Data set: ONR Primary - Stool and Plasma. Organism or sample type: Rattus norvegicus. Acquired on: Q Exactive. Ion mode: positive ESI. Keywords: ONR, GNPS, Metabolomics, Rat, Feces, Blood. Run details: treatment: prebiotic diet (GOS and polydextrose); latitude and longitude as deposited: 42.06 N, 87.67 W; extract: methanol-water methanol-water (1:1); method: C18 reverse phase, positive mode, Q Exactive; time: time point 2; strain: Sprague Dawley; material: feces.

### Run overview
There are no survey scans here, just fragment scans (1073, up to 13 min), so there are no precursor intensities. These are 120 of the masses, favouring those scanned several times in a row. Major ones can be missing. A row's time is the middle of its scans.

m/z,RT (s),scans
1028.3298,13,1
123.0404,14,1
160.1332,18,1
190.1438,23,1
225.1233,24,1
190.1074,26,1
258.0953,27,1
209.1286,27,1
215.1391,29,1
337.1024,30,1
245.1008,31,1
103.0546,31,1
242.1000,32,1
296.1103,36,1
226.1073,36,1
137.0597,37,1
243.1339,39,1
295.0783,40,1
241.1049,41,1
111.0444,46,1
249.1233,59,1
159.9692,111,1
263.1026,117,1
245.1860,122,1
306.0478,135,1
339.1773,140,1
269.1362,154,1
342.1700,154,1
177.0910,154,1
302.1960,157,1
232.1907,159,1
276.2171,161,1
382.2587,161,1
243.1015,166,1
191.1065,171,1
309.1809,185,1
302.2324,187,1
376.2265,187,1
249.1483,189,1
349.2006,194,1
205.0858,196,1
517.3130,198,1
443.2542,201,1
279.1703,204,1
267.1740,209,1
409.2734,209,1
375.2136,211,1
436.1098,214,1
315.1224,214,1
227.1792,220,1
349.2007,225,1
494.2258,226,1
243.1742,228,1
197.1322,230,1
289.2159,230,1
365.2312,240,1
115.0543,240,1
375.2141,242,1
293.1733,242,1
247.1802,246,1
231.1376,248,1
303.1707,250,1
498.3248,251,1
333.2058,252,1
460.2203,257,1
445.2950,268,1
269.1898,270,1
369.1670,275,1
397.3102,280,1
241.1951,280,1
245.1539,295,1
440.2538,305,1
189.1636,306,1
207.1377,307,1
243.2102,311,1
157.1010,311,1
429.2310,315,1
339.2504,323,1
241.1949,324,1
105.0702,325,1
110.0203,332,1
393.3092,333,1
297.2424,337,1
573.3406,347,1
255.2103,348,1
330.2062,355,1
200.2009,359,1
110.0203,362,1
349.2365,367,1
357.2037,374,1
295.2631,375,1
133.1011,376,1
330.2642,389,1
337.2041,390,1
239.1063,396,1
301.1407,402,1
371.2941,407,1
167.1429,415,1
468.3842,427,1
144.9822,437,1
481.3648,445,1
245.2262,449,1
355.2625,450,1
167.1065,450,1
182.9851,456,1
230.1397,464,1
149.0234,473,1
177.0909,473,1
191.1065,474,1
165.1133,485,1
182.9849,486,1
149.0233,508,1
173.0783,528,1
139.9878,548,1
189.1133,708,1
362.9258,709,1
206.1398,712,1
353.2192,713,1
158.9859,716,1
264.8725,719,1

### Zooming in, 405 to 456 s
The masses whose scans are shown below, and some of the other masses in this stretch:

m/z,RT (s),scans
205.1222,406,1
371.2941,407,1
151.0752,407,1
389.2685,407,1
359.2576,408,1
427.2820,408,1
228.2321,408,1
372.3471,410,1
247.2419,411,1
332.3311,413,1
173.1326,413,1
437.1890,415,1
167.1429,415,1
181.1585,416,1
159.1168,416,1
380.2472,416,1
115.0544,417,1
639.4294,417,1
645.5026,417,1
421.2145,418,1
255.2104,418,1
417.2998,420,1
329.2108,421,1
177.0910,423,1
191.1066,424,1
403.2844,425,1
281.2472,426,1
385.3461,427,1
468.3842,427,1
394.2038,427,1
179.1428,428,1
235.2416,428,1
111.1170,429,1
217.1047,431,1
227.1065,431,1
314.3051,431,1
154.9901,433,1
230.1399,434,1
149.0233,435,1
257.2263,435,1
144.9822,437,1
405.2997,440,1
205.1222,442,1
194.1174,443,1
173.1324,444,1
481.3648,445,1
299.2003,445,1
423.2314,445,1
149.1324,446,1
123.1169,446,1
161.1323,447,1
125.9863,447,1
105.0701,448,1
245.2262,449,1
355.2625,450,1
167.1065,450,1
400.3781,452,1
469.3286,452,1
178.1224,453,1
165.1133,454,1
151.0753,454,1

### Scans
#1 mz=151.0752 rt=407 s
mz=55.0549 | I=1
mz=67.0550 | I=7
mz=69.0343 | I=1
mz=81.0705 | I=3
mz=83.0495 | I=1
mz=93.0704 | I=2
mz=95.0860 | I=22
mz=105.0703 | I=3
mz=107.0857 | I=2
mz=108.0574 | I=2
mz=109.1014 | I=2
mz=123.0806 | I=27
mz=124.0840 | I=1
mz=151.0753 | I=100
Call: Composition C9H11O2+; not identified further.
Assigned peaks: 67.0550 C5H7+; 69.0343 C4H5O+; 81.0705 C6H9+; 93.0704 C7H9+; 95.0860 C7H11+; 105.0703 C8H9+; 107.0857 C8H11+; 123.0806 C8H11O+; 151.0753 C9H11O2+ (precursor)

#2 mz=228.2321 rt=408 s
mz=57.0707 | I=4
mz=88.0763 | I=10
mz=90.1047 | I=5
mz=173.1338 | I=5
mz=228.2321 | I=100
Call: C14H30NO+; most likely C14H29NO as [M+H]+. No structure assigned.
Assigned peaks: 57.0707 C4H9+; 88.0763 C4H10NO+; 228.2321 C14H30NO+ (precursor)
Ranked candidates for C14H29NO [M+H]+: 47% Tetradecanamide, CCCCCCCCCCCCCC(N)=O; 7% 4-decylmorpholine, CCCCCCCCCCN1CCOCC1; 4% CC(=O)NCCCCCCCCCC(C)C (in silico); 3% N-dodecylacetamide, CCCCCCCCCCCCNC(C)=O; 39% something else

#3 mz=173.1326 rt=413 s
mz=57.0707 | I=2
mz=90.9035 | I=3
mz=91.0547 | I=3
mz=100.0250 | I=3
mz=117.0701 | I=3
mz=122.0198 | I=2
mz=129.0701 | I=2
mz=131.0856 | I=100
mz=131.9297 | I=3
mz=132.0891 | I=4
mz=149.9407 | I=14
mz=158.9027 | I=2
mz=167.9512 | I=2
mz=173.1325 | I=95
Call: Composition C13H17+; not identified further.
Assigned peaks: 131.0856 C10H11+; 173.1325 C13H17+ (precursor)
Ranked candidates for C13H18O [M+H-H2O]+: 16% 4-(4-propan-2-ylphenyl)but-3-en-2-ol, CC(O)C=Cc1ccc(C(C)C)cc1; 5% 2-methyl-3-(4-propan-2-ylphenyl)prop-2-en-1-ol, CC(=Cc1ccc(C(C)C)cc1)CO; 79% something else

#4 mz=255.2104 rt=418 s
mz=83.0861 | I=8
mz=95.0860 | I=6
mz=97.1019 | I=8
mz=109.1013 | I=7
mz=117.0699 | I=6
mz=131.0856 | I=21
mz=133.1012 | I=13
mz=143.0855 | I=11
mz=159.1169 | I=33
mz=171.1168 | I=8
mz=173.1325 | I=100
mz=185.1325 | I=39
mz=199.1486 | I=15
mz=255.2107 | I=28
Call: Composition C19H27+; not identified further.
Assigned peaks: 83.0861 C6H11+; 95.0860 C7H11+; 97.1019 C7H13+; 109.1013 C8H13+; 117.0699 C9H9+; 131.0856 C10H11+; 133.1012 C10H13+; 143.0855 C11H11+; 159.1169 C12H15+; 171.1168 C13H15+; 173.1325 C13H17+; 185.1325 C14H17+; 199.1486 C15H19+; 255.2107 C19H27+ (precursor)
Ranked candidates: 33% 18-Norabieta-8,11,13-trien-4-ol, CC(C)c1ccc2c(c1)CCC1C(C)(O)CCCC21C as [M+H-H2O]+; 17% C=C1CCCC2(C)c3ccc(C(C)C)cc3CCC12 as [M+H]+; 4% CC1=CCC2(C)c3ccc(C(C)C)cc3CCC2C1 as [M+H]+; 46% something else

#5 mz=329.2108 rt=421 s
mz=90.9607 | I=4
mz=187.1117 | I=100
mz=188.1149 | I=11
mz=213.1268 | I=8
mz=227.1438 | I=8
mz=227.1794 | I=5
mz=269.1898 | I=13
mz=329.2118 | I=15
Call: C21H29O3+; most likely C21H28O3 as [M+H]+. No structure assigned. Likely class: Prenol lipids.
Assigned peaks: 187.1117 C13H15O+; 213.1268 C15H17O+; 227.1438 C16H19O+; 227.1794 C17H23+; 269.1898 C19H25O+; 329.2118 C21H29O3+ (precursor)
Ranked candidates for C21H28O3 [M+H]+: 49% methyl 7-oxodehydroabietate, COC(=O)C1(C)CCCC2(C)c3ccc(C(C)C)cc3C(=O)CC12; 14% COC(=O)C1(C)CCCC2(C)c3cc(O)c(C(C)C)cc3C=CC12; 6% C=C(C)c1cc(O)cc2c1CCC1C(C)(C(=O)OC)CCCC21C; 31% something else

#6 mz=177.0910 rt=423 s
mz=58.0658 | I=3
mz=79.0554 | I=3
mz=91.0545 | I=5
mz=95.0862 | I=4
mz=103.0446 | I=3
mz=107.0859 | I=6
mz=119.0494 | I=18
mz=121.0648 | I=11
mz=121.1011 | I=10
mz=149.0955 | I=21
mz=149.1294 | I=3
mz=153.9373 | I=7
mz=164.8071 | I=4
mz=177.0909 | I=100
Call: Composition C11H13O2+; not identified further.
Assigned peaks: 91.0545 C7H7+; 95.0862 C7H11+; 107.0859 C8H11+; 119.0494 C8H7O+; 121.0648 C8H9O+; 121.1011 C9H13+; 149.0955 C10H13O+; 177.0909 C11H13O2+ (precursor)

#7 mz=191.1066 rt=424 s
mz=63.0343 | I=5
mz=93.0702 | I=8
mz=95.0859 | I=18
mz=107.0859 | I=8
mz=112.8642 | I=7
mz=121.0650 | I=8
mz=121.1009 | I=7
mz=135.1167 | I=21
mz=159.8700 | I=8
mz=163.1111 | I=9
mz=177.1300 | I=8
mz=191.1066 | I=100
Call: Composition C12H15O2+; not identified further.
Assigned peaks: 93.0702 C7H9+; 95.0859 C7H11+; 107.0859 C8H11+; 121.0650 C8H9O+; 121.1009 C9H13+; 135.1167 C10H15+; 163.1111 C11H15O+; 191.1066 C12H15O2+ (precursor)
Ranked candidates: 17% O=CC1=CC2CCCC2C2CC12C=O as [M+H]+; 11% 2-pent-4-enyl-1,3-benzodioxole, C=CCCCC1Oc2ccccc2O1 as [M+H]+; 7% 3,3,4,6-tetramethyl-1-benzofuran-2-one, Cc1cc(C)c2c(c1)OC(=O)C2(C)C as [M+H]+; 3% CC12CCC(C(=CC(=O)O)C1=O)C2(C)C as [M+H-H2O]+; 62% something else

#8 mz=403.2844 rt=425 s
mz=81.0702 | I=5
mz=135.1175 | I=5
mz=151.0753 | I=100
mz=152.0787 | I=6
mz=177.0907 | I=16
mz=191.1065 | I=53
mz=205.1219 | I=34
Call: Composition C25H39O4+; not identified further.
Assigned peaks: 81.0702 C6H9+; 135.1175 C10H15+; 151.0753 C9H11O2+; 177.0907 C11H13O2+; 191.1065 C12H15O2+; 205.1219 C13H17O2+

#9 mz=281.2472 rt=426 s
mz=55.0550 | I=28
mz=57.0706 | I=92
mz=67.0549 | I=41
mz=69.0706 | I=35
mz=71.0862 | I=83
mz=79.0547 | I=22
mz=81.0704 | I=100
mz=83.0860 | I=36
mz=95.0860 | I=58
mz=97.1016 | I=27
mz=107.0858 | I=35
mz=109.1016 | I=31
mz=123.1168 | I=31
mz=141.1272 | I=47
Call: Composition C18H33O2+; not identified further. Likely class: Fatty Acyls.
Assigned peaks: 55.0550 C4H7+; 57.0706 C4H9+; 67.0549 C5H7+; 69.0706 C5H9+; 71.0862 C5H11+; 79.0547 C6H7+; 81.0704 C6H9+; 83.0860 C6H11+; 95.0860 C7H11+; 97.1016 C7H13+; 107.0858 C8H11+; 109.1016 C8H13+; 123.1168 C9H15+; 141.1272 C9H17O+

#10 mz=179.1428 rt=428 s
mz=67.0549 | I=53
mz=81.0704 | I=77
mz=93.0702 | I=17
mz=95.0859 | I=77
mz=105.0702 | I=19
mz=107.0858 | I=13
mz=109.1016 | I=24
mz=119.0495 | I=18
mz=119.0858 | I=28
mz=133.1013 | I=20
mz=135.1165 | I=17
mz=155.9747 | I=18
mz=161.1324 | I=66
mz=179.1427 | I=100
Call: Composition C12H19O+; not identified further.
Assigned peaks: 67.0549 C5H7+; 81.0704 C6H9+; 93.0702 C7H9+; 95.0859 C7H11+; 105.0702 C8H9+; 107.0858 C8H11+; 109.1016 C8H13+; 119.0858 C9H11+; 133.1013 C10H13+; 135.1165 C10H15+; 161.1324 C12H17+; 179.1427 C12H19O+ (precursor)

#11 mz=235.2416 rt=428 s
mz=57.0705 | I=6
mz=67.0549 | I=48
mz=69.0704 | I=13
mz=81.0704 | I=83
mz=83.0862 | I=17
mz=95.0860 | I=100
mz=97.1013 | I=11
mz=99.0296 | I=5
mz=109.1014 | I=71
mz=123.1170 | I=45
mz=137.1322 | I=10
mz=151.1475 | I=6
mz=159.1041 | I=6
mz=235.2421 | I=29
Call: Composition C17H31+; not identified further.
Assigned peaks: 57.0705 C4H9+; 67.0549 C5H7+; 69.0704 C5H9+; 81.0704 C6H9+; 83.0862 C6H11+; 95.0860 C7H11+; 97.1013 C7H13+; 109.1014 C8H13+; 123.1170 C9H15+; 137.1322 C10H17+; 151.1475 C11H19+; 235.2421 C17H31+ (precursor)
Ranked candidates: 12% heptadeca-8,10-dien-7-ol, CCCCCCC=CC=CC(O)CCCCCC as [M+H-H2O]+; 12% heptadeca-9,11-dien-8-ol, CCCCCC=CC=CC(O)CCCCCCC as [M+H-H2O]+; 12% heptadeca-7,9-dien-6-ol, CCCCCCCC=CC=CC(O)CCCCC as [M+H-H2O]+; 8% 3Z,6Z,9Z-Heptadecatriene, CCC=CCC=CCC=CCCCCCCC as [M+H]+; 56% something else

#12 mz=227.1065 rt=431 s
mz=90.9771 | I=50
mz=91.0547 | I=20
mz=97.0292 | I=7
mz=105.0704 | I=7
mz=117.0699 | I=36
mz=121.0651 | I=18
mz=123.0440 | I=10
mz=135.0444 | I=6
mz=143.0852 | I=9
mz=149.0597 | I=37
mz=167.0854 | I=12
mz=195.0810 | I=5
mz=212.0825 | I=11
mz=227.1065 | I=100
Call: Composition C15H15O2+; not identified further.
Assigned peaks: 91.0547 C7H7+; 97.0292 C5H5O2+; 105.0704 C8H9+; 117.0699 C9H9+; 121.0651 C8H9O+; 123.0440 C7H7O2+; 135.0444 C8H7O2+; 143.0852 C11H11+; 149.0597 C9H9O2+; 167.0854 C13H11+; 195.0810 C14H11O+; 212.0825 C14H12O2+•; 227.1065 C15H15O2+ (precursor)

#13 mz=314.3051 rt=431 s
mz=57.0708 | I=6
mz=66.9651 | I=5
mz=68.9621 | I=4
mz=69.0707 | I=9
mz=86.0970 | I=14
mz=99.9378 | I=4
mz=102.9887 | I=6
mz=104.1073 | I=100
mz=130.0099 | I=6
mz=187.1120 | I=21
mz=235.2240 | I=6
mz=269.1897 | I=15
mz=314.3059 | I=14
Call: Ion formula probably C19H40NO2+. This scan alone may not settle the call.
Assigned peaks: 57.0708 C4H9+; 69.0707 C5H9+; 86.0970 C5H12N+; 104.1073 C5H14NO+; 314.3059 C19H40NO2+ (precursor)
Ranked candidates for C19H39NO2 [M+H]+: 14% N-[(2R)-1-hydroxy-3-methylbutan-2-yl]tetradecanamide, CCCCCCCCCCCCCC(=O)NC(CO)C(C)C; 86% something else

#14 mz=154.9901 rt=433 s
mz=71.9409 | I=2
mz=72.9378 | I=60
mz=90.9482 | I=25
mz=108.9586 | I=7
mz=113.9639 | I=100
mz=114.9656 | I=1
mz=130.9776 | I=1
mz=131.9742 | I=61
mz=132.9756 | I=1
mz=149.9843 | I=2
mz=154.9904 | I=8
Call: Reads as inorganic or metal-containing ion.

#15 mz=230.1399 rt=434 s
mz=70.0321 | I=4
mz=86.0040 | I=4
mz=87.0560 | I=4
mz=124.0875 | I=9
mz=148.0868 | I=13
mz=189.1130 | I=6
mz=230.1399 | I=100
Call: Composition C12H16N5+; not identified further.
Assigned peaks: 124.0875 C6H10N3+; 148.0868 C8H10N3+; 189.1130 C10H13N4+; 230.1399 C12H16N5+ (precursor)

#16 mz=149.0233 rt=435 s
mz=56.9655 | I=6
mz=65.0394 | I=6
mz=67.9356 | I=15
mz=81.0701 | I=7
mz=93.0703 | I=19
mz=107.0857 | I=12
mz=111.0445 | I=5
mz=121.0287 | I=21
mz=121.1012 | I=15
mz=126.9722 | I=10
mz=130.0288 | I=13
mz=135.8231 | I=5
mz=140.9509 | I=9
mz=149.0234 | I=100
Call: Ion formula probably C8H5O3+.

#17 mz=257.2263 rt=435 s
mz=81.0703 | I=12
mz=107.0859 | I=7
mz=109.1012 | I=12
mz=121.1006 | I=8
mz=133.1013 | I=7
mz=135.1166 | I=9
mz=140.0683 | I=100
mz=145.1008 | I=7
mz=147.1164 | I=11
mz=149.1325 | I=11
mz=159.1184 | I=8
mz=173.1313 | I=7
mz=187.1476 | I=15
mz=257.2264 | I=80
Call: Composition C19H29+; not identified further.

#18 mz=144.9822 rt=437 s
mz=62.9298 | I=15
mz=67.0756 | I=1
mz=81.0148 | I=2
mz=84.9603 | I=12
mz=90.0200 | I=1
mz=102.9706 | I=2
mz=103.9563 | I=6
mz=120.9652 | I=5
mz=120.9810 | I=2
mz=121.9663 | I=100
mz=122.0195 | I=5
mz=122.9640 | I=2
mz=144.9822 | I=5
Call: Reads as iron adduct ion (FeC3H7NO2+).

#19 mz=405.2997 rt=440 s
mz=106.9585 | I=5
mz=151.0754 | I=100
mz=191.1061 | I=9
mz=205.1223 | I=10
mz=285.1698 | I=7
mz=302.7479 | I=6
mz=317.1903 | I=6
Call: Tentatively 11'-Carboxy-gamma-chromanol, Cc1c(O)cc2c(c1C)OC(C)(CCCC(C)CCCC(C)CCC(=O)O)CC2 or a related isomer (C25H40O4, [M+H]+). Likely class: Prenol lipids.
Assigned peaks: 151.0754 C9H11O2+; 191.1061 C12H15O2+; 205.1223 C13H17O2+

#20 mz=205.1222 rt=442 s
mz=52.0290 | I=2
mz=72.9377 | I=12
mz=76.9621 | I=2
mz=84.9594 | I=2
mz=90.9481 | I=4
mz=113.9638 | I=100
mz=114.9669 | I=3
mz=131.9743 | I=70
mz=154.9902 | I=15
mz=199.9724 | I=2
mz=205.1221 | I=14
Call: Reads as inorganic or metal-containing ion.

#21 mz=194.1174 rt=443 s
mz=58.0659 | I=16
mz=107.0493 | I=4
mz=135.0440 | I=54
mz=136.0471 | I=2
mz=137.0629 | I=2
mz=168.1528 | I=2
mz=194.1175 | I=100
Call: Tentatively (4-carboxyphenyl)methyl-trimethylazanium, C[N+](C)(C)Cc1ccc(C(=O)O)cc1 (C11H16NO2, [M]+).
Assigned peaks: 58.0659 C3H8N+; 107.0493 C7H7O+; 135.0440 C8H7O2+; 194.1175 C11H16NO2+ (precursor)
Ranked candidates for C11H16NO2 [M]+: 58% (4-carboxyphenyl)methyl-trimethylazanium, C[N+](C)(C)Cc1ccc(C(=O)O)cc1; 6% (3-carboxyphenyl)methyl-trimethylazanium, C[N+](C)(C)Cc1cccc(C(=O)O)c1; 36% something else

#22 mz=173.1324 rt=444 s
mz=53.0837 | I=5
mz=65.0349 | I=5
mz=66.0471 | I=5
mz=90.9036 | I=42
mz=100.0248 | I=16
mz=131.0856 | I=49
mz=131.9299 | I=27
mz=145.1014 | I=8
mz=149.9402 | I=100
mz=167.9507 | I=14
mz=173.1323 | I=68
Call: Composition C13H17+; not identified further. This scan alone may not settle the call. Some main peaks are unassigned, so the spectrum may be mixed.

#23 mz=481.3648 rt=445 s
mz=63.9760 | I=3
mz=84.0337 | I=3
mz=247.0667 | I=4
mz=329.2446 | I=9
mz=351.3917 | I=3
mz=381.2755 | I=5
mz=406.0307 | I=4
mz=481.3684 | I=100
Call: Ion formula probably C30H50NaO3+. This scan alone may not settle the call.

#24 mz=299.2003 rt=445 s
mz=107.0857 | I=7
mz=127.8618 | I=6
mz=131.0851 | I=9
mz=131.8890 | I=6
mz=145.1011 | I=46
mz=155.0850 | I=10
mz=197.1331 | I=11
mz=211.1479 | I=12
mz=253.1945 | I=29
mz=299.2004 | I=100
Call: Composition C20H27O2+; not identified further. Likely class: Prenol lipids.
Assigned peaks: 107.0857 C8H11+; 131.0851 C10H11+; 145.1011 C11H13+; 155.0850 C12H11+; 197.1331 C15H17+; 211.1479 C16H19+; 253.1945 C19H25+; 299.2004 C20H27O2+ (precursor)

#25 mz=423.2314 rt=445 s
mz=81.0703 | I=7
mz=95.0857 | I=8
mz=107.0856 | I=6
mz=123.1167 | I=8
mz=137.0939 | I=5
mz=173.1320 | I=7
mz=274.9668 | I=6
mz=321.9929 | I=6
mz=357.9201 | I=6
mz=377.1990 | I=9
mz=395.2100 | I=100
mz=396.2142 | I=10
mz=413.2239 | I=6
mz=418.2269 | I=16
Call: Low-mass fragments fit 123.1167 C9H15+, 107.0856 C8H11+, 95.0857 C7H11+, 81.0703 C6H9+. No formula scored well. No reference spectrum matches.

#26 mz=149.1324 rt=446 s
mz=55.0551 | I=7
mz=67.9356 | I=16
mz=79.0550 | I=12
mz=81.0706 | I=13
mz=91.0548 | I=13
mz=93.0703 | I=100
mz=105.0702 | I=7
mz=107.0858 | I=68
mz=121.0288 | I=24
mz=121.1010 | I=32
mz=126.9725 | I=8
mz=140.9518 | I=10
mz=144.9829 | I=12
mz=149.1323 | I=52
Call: Composition C11H17+; not identified further.
Assigned peaks: 55.0551 C4H7+; 79.0550 C6H7+; 81.0706 C6H9+; 91.0548 C7H7+; 93.0703 C7H9+; 105.0702 C8H9+; 107.0858 C8H11+; 121.1010 C9H13+; 149.1323 C11H17+ (precursor)

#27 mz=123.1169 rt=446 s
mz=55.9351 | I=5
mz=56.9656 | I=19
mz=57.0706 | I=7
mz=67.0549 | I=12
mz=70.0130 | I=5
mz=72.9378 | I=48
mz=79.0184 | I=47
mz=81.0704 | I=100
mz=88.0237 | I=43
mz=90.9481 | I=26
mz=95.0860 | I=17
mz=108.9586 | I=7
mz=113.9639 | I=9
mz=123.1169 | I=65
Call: Composition C9H15+; not identified further.

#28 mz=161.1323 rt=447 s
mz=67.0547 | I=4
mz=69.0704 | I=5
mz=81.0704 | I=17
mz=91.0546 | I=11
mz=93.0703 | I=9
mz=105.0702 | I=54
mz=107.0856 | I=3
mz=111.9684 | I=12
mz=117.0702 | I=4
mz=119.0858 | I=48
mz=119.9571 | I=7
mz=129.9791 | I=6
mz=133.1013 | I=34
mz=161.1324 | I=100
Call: Composition C12H17+; not identified further.
Assigned peaks: 67.0547 C5H7+; 69.0704 C5H9+; 81.0704 C6H9+; 91.0546 C7H7+; 93.0703 C7H9+; 105.0702 C8H9+; 107.0856 C8H11+; 117.0702 C9H9+; 119.0858 C9H11+; 133.1013 C10H13+; 161.1324 C12H17+ (precursor)

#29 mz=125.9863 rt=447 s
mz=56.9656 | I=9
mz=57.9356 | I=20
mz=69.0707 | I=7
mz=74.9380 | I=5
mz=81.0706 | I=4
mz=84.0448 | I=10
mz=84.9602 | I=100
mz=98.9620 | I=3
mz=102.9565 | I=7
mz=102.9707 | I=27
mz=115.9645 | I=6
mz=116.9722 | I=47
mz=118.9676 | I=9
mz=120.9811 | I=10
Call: Reads as inorganic or metal-containing ion.

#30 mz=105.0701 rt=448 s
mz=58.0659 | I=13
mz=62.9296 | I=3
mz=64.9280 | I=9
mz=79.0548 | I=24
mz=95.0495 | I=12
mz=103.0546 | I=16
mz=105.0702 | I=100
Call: Composition C8H9+; not identified further.

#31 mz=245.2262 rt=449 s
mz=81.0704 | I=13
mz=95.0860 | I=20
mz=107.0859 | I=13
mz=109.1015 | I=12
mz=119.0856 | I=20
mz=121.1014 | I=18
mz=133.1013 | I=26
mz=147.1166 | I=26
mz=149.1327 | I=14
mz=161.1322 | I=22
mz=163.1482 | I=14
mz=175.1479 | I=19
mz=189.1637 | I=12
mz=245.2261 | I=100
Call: Composition C18H29+; not identified further.
Assigned peaks: 81.0704 C6H9+; 95.0860 C7H11+; 107.0859 C8H11+; 109.1015 C8H13+; 119.0856 C9H11+; 121.1014 C9H13+; 133.1013 C10H13+; 147.1166 C11H15+; 149.1327 C11H17+; 161.1322 C12H17+; 163.1482 C12H19+; 175.1479 C13H19+; 189.1637 C14H21+; 245.2261 C18H29+ (precursor)

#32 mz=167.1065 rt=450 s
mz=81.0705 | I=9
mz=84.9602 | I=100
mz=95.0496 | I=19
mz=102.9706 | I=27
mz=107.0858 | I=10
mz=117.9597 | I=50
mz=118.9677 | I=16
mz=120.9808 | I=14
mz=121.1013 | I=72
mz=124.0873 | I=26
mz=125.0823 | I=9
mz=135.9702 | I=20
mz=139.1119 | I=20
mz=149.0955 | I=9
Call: Composition C10H15O2+; not identified further. Some main peaks are unassigned, so the spectrum may be mixed.

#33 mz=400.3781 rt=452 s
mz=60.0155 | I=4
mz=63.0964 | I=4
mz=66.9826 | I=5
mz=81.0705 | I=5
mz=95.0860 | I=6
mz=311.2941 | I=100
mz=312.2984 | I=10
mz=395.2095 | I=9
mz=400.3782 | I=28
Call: Tentatively 2-hydroxyethyl-dimethyl-(2-octadecanoyloxyethyl)azanium, CCCCCCCCCCCCCCCCCC(=O)OCC[N+](C)(C)CCO or a related isomer (C24H50NO3, [M]+).
Assigned peaks: 81.0705 C6H9+; 95.0860 C7H11+; 311.2941 C20H39O2+; 400.3782 C24H50NO3+ (precursor)

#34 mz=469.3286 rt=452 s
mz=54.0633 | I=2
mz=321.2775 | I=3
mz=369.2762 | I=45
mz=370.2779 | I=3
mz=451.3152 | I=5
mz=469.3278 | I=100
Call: Ion formula probably C28H46NaO4+. This scan alone may not settle the call.
Assigned peaks: 321.2775 C19H38NaO2+; 369.2762 C23H38NaO2+; 469.3278 C28H46NaO4+ (precursor)

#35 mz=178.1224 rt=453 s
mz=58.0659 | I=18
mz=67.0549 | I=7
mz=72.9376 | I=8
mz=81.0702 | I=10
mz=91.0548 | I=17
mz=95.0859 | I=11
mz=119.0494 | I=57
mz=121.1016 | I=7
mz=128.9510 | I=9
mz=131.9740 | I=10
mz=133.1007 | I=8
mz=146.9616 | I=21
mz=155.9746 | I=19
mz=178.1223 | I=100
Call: Composition C11H16NO+; not identified further.
Assigned peaks: 58.0659 C3H8N+; 67.0549 C5H7+; 81.0702 C6H9+; 91.0548 C7H7+; 95.0859 C7H11+; 119.0494 C8H7O+; 121.1016 C9H13+; 133.1007 C10H13+; 178.1223 C11H16NO+ (precursor)
Ranked candidates for C11H16NO [M]+: 28% (2-formylphenyl)methyl-trimethylazanium, C[N+](C)(C)Cc1ccccc1C=O; 17% trimethyl(phenacyl)azanium, C[N+](C)(C)CC(=O)c1ccccc1; 11% (3-formylphenyl)methyl-trimethylazanium, C[N+](C)(C)Cc1cccc(C=O)c1; 7% (4-formylphenyl)methyl-trimethylazanium, C[N+](C)(C)Cc1ccc(C=O)cc1; 37% something else

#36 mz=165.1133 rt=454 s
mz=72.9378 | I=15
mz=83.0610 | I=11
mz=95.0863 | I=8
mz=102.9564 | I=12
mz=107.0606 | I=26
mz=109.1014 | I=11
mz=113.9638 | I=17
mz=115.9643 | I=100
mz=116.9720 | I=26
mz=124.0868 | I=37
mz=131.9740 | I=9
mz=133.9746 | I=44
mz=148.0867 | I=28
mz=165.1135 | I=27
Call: Ion formula probably C8H13N4+. Some main peaks are unassigned, so the spectrum may be mixed.

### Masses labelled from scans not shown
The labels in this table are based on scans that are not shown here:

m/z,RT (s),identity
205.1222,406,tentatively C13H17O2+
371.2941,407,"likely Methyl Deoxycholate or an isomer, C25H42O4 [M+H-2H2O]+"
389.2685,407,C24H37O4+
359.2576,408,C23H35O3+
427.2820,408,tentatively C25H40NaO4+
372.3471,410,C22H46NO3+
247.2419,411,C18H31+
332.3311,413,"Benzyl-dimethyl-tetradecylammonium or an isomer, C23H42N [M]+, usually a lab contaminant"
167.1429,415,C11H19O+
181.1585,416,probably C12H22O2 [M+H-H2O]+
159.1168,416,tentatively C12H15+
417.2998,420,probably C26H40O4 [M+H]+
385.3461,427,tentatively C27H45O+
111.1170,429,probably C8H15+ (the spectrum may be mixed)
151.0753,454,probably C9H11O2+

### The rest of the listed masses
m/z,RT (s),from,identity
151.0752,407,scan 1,C9H11O2+
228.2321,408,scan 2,probably C14H29NO [M+H]+
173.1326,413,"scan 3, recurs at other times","C13H17+ (perhaps background, or a peak's tail)"
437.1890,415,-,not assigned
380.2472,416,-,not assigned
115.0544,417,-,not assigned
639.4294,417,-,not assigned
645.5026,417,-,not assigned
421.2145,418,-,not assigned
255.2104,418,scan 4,C19H27+
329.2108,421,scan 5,probably C21H28O3 [M+H]+
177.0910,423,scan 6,C11H13O2+
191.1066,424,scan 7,C12H15O2+
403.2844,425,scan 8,C25H39O4+
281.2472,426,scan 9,C18H33O2+
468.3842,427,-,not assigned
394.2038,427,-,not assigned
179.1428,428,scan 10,C12H19O+
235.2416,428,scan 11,C17H31+
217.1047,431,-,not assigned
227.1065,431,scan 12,C15H15O2+
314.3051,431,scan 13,tentatively C19H40NO2+
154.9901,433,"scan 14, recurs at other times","probably an inorganic or metal-containing ion (perhaps background, or a peak's tail)"
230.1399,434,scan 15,C12H16N5+
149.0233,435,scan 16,tentatively C8H5O3+
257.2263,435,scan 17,probably C19H29+
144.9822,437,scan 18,probably an iron adduct ion
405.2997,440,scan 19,"tentatively 11'-Carboxy-gamma-chromanol or an isomer, C25H40O4 [M+H]+"
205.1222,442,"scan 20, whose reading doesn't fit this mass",not assigned
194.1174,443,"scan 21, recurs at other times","tentatively (4-carboxyphenyl)methyl-trimethylazanium, C11H16NO2 [M]+, usually a lab contaminant (perhaps background, or a peak's tail)"
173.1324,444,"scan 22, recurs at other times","probably C13H17+ (the spectrum may be mixed) (perhaps background, or a peak's tail)"
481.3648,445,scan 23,tentatively C30H50NaO3+
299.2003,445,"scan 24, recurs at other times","C20H27O2+ (perhaps background, or a peak's tail)"
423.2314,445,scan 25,not assigned
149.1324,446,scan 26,C11H17+
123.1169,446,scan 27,probably C9H15+
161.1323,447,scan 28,C12H17+
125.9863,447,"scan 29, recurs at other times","probably an inorganic or metal-containing ion (perhaps background, or a peak's tail)"
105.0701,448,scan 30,probably C8H9+
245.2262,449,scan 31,C18H29+
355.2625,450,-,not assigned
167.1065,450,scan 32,probably C10H15O2+ (the spectrum may be mixed)
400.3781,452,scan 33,"tentatively 2-hydroxyethyl-dimethyl-(2-octadecanoyloxyethyl)azanium or an isomer, C24H50NO3 [M]+, usually a lab contaminant"
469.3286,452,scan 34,tentatively C28H46NaO4+
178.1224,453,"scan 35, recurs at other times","C11H16NO+ (perhaps background, or a peak's tail)"
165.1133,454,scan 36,tentatively C8H13N4+ (the spectrum may be mixed)